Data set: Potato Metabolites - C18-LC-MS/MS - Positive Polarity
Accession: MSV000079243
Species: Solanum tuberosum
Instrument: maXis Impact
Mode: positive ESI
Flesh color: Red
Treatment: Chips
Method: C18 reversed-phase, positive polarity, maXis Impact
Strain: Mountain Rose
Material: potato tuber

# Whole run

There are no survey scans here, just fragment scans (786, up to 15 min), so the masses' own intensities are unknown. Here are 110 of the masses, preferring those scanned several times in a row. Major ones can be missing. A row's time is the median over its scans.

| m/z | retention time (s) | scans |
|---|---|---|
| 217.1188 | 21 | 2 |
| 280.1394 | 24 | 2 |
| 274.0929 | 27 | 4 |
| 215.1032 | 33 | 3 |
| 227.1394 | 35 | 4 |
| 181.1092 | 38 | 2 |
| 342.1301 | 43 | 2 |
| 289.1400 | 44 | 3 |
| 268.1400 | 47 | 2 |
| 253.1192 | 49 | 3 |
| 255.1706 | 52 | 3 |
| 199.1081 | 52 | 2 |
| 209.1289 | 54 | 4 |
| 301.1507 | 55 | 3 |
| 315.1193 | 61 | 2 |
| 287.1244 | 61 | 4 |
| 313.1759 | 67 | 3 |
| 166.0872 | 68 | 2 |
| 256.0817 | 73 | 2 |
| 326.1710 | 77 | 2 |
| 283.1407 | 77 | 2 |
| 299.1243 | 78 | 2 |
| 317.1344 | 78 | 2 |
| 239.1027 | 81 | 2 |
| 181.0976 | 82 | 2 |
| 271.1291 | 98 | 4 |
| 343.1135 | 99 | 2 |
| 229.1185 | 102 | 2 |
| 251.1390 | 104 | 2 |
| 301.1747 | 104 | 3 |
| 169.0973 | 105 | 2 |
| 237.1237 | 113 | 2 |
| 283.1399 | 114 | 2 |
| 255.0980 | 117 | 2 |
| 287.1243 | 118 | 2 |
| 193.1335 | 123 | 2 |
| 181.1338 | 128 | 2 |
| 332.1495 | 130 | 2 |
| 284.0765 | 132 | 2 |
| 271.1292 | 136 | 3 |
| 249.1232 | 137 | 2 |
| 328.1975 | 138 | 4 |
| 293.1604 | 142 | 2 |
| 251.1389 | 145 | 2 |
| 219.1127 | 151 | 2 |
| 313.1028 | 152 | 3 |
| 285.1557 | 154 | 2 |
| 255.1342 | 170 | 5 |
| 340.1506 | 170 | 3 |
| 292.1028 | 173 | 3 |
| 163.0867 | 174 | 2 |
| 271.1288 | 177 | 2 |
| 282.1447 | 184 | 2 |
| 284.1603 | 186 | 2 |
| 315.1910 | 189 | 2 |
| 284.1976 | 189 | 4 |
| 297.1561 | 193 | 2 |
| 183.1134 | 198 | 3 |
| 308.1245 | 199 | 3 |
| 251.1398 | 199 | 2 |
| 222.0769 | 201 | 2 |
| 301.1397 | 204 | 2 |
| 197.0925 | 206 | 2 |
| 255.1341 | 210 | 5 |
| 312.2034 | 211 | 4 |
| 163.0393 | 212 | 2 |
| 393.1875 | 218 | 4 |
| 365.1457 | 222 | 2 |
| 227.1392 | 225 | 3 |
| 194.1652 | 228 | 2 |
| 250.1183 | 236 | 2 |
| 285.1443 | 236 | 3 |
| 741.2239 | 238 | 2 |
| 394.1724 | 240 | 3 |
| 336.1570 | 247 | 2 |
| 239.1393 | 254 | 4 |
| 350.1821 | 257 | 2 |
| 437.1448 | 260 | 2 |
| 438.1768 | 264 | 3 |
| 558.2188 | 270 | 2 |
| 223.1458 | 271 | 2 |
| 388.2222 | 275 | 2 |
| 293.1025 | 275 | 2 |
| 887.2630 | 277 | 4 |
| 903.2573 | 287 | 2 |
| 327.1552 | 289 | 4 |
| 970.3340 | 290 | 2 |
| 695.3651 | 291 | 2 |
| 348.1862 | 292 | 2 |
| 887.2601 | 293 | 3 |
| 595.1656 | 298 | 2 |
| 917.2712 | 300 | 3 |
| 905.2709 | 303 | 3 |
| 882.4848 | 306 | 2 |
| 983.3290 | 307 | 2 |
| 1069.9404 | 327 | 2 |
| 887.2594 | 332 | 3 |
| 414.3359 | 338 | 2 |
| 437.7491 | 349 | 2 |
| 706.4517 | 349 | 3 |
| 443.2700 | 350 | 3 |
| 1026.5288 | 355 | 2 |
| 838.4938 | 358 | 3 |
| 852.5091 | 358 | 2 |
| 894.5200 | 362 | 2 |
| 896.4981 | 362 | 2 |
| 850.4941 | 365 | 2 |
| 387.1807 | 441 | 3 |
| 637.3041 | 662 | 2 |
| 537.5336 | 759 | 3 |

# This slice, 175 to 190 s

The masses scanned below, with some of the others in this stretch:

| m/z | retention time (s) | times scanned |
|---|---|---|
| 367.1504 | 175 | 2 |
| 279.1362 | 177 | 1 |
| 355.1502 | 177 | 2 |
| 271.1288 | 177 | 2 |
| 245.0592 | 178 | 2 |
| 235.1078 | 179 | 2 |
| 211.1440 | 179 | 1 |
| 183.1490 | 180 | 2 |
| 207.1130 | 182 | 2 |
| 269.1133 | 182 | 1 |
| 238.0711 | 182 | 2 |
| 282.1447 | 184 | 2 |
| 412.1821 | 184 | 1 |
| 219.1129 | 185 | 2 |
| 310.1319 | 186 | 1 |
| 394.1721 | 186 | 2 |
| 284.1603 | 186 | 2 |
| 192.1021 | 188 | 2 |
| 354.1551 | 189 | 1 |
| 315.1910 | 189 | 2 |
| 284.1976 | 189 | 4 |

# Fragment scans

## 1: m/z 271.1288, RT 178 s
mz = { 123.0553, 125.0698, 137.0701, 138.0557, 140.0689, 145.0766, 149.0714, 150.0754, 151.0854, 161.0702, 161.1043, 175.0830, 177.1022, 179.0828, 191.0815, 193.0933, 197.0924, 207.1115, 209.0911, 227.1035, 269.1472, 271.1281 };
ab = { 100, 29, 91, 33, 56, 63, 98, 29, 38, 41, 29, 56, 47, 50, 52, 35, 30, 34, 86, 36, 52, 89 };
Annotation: Ion formula probably C12H19N2O5+.
Peak formulas, by exact mass: 123.0553 = C6H7N2O+; 125.0698 = C6H9N2O+; 137.0701 = C7H9N2O+; 138.0557 = C7H8NO2+; 145.0766 = C9H9N2+; 149.0714 = C8H9N2O+; 151.0854 = C8H11N2O+; 161.0702 = C9H9N2O+; 177.1022 = C10H13N2O+ (loss of C2H6O4); 191.0815 = C10H11N2O2+; 197.0924 = C9H13N2O3+ (loss of C3H6O2); 207.1115 = C11H15N2O2+ (loss of CH2O2 + H2O); 209.0911 = C10H13N2O3+ (loss of C2H6O2); 227.1035 = C10H15N2O4+ (loss of C2H4O); 271.1281 = C12H19N2O5+ precursor
Possible structures for C12H18N2O5 [M+H]+ (probability): OCC(O)C=Cc1cnc(CC(O)C(O)CO)cn1, p=0.10; CC(O)C(O)C(O)c1cnc(C=CC(O)CO)cn1 (in silico), p=0.08; something else, p=0.82

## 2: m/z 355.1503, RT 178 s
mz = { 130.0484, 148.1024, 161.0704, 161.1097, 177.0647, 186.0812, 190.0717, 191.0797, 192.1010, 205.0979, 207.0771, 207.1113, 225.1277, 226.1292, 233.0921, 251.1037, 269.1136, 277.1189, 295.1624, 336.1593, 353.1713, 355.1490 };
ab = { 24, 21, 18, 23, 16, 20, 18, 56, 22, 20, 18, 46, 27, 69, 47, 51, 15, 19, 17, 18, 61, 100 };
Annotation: Unassigned.

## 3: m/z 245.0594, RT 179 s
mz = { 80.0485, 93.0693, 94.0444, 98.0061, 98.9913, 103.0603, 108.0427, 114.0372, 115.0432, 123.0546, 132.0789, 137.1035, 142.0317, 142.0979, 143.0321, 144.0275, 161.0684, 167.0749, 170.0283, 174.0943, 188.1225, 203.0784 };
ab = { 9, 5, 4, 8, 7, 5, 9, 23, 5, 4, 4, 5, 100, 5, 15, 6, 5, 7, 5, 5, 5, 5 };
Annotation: Ion formula probably C9H13N2O4S+.
Peak formulas, by exact mass: 80.0485 = C5H6N+; 93.0693 = C7H9+; 98.0061 = C4H4NS+; 114.0372 = C5H8NS+; 123.0546 = C6H7N2O+; 142.0317 = C6H8NOS+

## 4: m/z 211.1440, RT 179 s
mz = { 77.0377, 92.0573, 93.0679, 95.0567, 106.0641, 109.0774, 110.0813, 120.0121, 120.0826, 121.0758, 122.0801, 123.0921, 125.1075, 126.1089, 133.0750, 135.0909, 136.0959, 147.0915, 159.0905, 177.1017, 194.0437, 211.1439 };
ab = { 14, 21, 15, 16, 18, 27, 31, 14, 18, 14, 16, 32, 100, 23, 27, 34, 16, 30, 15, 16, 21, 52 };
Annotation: C11H19N2O2+; most likely C11H18N2O2 as [M+H]+. No structure assigned.

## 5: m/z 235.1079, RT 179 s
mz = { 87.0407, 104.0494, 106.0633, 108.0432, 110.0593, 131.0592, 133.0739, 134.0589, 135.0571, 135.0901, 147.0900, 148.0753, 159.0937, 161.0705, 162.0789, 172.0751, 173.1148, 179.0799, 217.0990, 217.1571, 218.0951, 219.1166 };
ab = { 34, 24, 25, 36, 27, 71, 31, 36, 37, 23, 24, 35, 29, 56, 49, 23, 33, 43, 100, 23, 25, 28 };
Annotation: C12H15N2O3+; most likely C12H14N2O3 as [M+H]+. No structure assigned.

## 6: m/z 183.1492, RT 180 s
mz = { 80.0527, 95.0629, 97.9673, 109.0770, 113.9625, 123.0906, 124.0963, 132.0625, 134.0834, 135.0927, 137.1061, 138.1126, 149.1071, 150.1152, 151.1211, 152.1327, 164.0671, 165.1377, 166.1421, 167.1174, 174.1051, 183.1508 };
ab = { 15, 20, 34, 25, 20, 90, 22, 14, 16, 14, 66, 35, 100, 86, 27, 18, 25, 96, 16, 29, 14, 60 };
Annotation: Mass differences fit H2O to 165.1377. Formula candidates: C10H19N2O+, score 0.93. Under C10H19N2O+: fragments: 167.1174 C9H15N2O+, 165.1377 C10H17N2+, 149.1071 C9H13N2+, 137.1061 C8H13N2+, 123.0906 C7H11N2+, 109.0770 C6H9N2+.

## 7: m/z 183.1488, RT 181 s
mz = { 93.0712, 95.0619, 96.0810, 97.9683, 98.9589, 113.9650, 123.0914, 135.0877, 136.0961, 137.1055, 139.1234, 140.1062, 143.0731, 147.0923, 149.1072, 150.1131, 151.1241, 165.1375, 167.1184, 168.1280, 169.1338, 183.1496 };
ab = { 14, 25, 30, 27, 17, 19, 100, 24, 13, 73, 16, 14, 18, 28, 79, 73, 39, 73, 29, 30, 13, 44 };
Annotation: Mass differences fit H2O to 165.1375. Low-mass fragments fit 139.1234 C8H15N2+, 123.0914 C7H11N2+, 96.0810 C6H10N+.

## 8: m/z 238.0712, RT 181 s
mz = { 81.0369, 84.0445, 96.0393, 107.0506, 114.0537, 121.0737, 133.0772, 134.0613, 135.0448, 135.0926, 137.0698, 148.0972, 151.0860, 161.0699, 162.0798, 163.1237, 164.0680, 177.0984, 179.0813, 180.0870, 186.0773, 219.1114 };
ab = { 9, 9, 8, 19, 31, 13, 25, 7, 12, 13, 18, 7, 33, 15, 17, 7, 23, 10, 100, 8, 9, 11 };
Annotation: Ion formula probably C11H12NO5+. A better scan would help confirm this. Much of the strong signal is not assigned to this ion.

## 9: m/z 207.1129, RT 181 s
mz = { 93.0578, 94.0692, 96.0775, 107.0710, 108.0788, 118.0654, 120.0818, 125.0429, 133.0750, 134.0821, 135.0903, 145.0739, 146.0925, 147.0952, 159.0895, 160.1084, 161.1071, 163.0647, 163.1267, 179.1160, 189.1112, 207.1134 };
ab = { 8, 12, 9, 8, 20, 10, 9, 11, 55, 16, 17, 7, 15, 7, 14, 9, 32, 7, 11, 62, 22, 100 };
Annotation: Ion formula probably C11H15N2O2+. A better scan would help confirm this.

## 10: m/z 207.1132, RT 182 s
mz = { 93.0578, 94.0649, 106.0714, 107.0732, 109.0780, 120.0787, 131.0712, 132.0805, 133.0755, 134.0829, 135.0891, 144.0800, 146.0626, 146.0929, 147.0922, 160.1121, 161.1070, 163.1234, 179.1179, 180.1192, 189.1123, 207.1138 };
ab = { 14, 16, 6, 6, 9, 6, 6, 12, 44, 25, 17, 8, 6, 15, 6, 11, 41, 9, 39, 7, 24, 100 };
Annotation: C11H15N2O2+; most likely C11H14N2O2 as [M+H]+. No structure assigned.
Peak formulas, by exact mass: 93.0578 = C6H7N+•; 94.0649 = C6H8N+; 107.0732 = C7H9N+•; 132.0805 = C9H10N+ (loss of C2H5NO2); 133.0755 = C8H9N2+ (loss of C3H6O2); 134.0829 = C8H10N2+•; 144.0800 = C10H10N+ (loss of CH5NO2); 161.1070 = C10H13N2+ (loss of CH2O2); 163.1234 = C10H15N2+ (loss of CO2); 179.1179 = C10H15N2O+ (loss of CO); 207.1138 = C11H15N2O2+ precursor

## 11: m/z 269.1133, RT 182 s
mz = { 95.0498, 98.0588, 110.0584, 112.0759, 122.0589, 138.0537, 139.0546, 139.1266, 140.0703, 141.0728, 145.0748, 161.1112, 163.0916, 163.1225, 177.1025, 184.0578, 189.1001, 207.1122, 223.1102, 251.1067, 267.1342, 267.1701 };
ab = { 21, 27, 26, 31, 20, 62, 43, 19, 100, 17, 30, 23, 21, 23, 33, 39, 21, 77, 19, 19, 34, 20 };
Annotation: C12H17N2O5+; most likely C12H16N2O5 as [M+H]+. No structure assigned.
Peak formulas, by exact mass: 95.0498 = C6H7O+; 98.0588 = C5H8NO+; 112.0759 = C6H10NO+; 122.0589 = C7H8NO+; 138.0537 = C7H8NO2+; 139.0546 = C11H7+; 140.0703 = C7H10NO2+; 145.0748 = C9H9N2+; 163.1225 = C10H15N2+; 177.1025 = C10H13N2O+ (loss of C2H4O4); 207.1122 = C11H15N2O2+ (loss of CH2O3)

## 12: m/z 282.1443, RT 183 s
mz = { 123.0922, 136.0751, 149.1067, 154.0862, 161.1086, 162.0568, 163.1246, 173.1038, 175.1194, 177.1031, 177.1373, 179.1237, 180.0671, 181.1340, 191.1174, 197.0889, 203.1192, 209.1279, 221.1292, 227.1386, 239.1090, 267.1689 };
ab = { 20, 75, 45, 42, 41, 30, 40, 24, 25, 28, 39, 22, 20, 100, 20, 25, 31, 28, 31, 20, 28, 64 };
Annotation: Low-mass fragments fit 123.0922 C7H11N2+.

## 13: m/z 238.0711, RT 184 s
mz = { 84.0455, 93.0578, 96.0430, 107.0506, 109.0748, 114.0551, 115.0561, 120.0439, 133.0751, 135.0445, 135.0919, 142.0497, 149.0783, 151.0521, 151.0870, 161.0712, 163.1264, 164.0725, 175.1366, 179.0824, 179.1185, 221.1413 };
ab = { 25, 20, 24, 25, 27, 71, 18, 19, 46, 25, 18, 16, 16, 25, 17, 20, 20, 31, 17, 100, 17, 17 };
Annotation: Low-mass fragments fit 142.0497 C6H8NO3+, 114.0551 C5H8NO2+, 84.0455 C4H6NO+. Often a marker: 84.0455 (glutamate or glutamine fragment); isomers are possible.

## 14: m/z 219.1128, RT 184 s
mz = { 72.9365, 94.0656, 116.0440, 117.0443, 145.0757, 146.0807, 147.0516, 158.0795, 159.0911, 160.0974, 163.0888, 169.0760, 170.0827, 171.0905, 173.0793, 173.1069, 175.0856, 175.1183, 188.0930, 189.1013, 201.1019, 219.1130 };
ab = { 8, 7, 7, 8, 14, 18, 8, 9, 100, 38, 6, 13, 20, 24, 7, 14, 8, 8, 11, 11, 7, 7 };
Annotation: C12H15N2O2+; most likely C12H14N2O2 as [M+H]+. No structure assigned.
Peak formulas, by exact mass: 94.0656 = C6H8N+; 117.0443 = C7H5N2+; 145.0757 = C9H9N2+ (loss of C3H6O2); 159.0911 = C10H11N2+ (loss of C2H4O2); 169.0760 = C11H9N2+; 170.0827 = C11H10N2+•; 171.0905 = C11H11N2+ (loss of CH4O2); 173.1069 = C11H13N2+ (loss of CH2O2); 175.0856 = C10H11N2O+ (loss of C2H4O); 188.0930 = C11H12N2O+•; 189.1013 = C11H13N2O+ (loss of CH2O); 201.1019 = C12H13N2O+ (loss of H2O); 219.1130 = C12H15N2O2+ precursor

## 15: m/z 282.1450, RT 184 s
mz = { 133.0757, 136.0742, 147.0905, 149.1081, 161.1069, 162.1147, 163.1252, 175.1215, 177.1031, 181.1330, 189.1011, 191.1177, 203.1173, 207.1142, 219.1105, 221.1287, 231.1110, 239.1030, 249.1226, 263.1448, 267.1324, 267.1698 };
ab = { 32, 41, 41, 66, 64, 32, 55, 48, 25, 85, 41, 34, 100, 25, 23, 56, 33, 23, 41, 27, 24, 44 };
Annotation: Ion formula probably C13H20N3O4+.
Peak formulas, by exact mass: 133.0757 = C8H9N2+; 149.1081 = C9H13N2+; 161.1069 = C10H13N2+; 162.1147 = C10H14N2+•; 175.1215 = C11H15N2+; 177.1031 = C10H13N2O+; 181.1330 = C10H17N2O+; 189.1011 = C11H13N2O+ (loss of C2H7NO3); 191.1177 = C11H15N2O+ (loss of C2H5NO3); 203.1173 = C12H15N2O+ (loss of CH5NO3); 207.1142 = C11H15N2O2+ (loss of C2H5NO2); 221.1287 = C12H17N2O2+ (loss of CH3NO2); 239.1030 = C11H15N2O4+ (loss of C2H5N)

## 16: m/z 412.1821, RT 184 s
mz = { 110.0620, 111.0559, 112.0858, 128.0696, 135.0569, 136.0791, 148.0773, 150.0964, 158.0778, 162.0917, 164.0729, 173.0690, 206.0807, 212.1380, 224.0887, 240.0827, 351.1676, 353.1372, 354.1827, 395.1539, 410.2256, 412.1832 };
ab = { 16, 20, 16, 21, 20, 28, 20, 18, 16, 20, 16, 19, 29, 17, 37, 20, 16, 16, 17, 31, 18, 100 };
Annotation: Ion formula probably C17H26N5O7+. Another ion of the same compound would help confirm this.
Peak formulas, by exact mass: 111.0559 = C5H7N2O+; 112.0858 = C5H10N3+; 128.0696 = C6H10NO2+; 162.0917 = C10H12NO+; 206.0807 = C11H12NO3+; 212.1380 = C10H18N3O2+; 240.0827 = C6H14N3O7+; 351.1676 = C16H23N4O5+ (loss of CH3NO2); 395.1539 = C17H23N4O7+ (loss of NH3); 412.1832 = C17H26N5O7+ precursor

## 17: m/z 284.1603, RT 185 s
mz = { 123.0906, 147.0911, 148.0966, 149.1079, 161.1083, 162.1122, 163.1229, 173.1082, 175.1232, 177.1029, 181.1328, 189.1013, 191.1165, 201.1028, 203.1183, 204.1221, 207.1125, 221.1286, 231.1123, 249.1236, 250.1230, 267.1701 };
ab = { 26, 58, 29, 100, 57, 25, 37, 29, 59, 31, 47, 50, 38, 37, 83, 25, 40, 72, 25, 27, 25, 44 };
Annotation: Composition C13H22N3O4+; not identified further.
Peak formulas, by exact mass: 123.0906 = C7H11N2+; 149.1079 = C9H13N2+; 161.1083 = C10H13N2+; 163.1229 = C10H15N2+; 173.1082 = C11H13N2+; 175.1232 = C11H15N2+; 177.1029 = C10H13N2O+; 181.1328 = C10H17N2O+; 189.1013 = C11H13N2O+; 191.1165 = C11H15N2O+ (loss of C2H7NO3); 201.1028 = C12H13N2O+; 203.1183 = C12H15N2O+; 207.1125 = C11H15N2O2+ (loss of C2H7NO2); 221.1286 = C12H17N2O2+ (loss of CH5NO2); 231.1123 = C13H15N2O2+ (loss of 2 H2O + NH3); 249.1236 = C13H17N2O3+ (loss of H2O + NH3)

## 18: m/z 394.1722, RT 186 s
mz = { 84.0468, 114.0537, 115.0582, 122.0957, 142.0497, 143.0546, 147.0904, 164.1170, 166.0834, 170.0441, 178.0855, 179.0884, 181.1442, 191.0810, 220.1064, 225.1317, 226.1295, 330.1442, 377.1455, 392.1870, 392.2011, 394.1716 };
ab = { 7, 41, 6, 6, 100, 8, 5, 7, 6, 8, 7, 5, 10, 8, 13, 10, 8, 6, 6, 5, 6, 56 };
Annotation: C17H24N5O6+; most likely C17H23N5O6 as [M+H]+. No structure assigned. Likely class: Carboxylic acids and derivatives. A better scan would help confirm this.
Peak formulas, by exact mass: 122.0957 = C8H12N+; 142.0497 = C6H8NO3+; 164.1170 = C9H14N3+; 170.0441 = C7H8NO4+; 178.0855 = C10H12NO2+; 181.1442 = C9H17N4+; 191.0810 = C10H11N2O2+; 220.1064 = C11H14N3O2+; 377.1455 = C17H21N4O6+ (loss of NH3); 394.1716 = C17H24N5O6+ precursor

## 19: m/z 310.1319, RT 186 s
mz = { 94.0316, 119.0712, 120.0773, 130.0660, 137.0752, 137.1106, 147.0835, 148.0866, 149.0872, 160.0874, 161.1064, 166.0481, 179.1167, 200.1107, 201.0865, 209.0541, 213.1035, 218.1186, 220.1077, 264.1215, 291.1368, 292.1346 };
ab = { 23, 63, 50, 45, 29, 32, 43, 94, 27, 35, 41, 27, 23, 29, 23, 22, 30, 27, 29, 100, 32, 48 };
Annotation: Low-mass fragments fit 130.0660 C9H8N+. Often a marker: 130.0660 (indole methylene); isomers are possible.

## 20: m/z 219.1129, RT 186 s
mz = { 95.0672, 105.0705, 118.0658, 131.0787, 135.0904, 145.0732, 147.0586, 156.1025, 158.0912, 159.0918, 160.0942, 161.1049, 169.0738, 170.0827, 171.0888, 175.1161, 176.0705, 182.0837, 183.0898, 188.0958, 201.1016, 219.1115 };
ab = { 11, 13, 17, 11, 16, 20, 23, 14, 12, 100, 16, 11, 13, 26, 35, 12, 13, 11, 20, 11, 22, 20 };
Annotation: C12H15N2O2+; most likely C12H14N2O2 as [M+H]+. No structure assigned.

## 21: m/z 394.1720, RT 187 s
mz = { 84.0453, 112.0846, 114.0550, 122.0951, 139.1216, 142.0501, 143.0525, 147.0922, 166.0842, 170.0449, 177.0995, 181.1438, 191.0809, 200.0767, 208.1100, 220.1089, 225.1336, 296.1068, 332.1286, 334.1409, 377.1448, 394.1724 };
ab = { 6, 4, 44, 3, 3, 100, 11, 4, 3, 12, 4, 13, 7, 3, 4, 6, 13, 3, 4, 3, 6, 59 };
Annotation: C17H24N5O6+; most likely C17H23N5O6 as [M+H]+. No structure assigned. Likely class: Carboxylic acids and derivatives.
Peak formulas, by exact mass: 84.0453 = C4H6NO+; 114.0550 = C5H8NO2+; 142.0501 = C6H8NO3+; 181.1438 = C9H17N4+; 191.0809 = C10H11N2O2+; 220.1089 = C11H14N3O2+; 377.1448 = C17H21N4O6+ (loss of NH3); 394.1724 = C17H24N5O6+ precursor

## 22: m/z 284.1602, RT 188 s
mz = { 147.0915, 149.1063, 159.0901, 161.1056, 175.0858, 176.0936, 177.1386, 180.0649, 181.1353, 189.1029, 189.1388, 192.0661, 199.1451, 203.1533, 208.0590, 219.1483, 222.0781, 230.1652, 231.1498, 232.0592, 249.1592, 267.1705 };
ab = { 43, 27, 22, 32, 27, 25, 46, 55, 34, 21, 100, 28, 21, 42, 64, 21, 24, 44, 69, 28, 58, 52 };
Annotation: Ion formula probably C13H22N3O4+. A better scan would help confirm this.
Peak formulas, by exact mass: 149.1063 = C9H13N2+; 175.0858 = C10H11N2O+; 176.0936 = C10H12N2O+•; 177.1386 = C11H17N2+; 180.0649 = C9H10NO3+; 189.1029 = C11H13N2O+; 189.1388 = C12H17N2+ (loss of CH5NO4); 192.0661 = C10H10NO3+; 199.1451 = C10H19N2O2+ (loss of C3H3NO2)

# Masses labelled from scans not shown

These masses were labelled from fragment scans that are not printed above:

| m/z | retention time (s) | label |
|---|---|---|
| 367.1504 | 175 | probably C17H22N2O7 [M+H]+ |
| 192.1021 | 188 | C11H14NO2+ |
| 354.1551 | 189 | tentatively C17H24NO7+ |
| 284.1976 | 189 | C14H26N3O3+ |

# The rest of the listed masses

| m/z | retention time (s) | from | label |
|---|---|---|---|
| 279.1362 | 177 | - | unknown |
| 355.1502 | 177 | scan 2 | unknown |
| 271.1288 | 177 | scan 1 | tentatively C12H19N2O5+ |
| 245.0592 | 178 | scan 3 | tentatively C9H13N2O4S+ |
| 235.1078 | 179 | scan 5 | probably C12H14N2O3 [M+H]+ |
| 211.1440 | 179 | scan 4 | probably C11H18N2O2 [M+H]+ |
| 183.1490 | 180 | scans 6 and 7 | unknown |
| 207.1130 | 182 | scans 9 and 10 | probably C11H14N2O2 [M+H]+ |
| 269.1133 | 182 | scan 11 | probably C12H16N2O5 [M+H]+ |
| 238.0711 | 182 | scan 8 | tentatively C11H12NO5+ (the spectrum may be mixed) |
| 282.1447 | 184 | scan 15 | tentatively C13H20N3O4+ |
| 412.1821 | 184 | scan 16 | tentatively C17H26N5O7+ |
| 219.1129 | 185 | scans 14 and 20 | probably C12H14N2O2 [M+H]+ |
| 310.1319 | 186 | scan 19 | unknown |
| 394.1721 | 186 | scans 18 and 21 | probably C17H23N5O6 [M+H]+ |
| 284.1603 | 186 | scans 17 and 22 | C13H22N3O4+ |
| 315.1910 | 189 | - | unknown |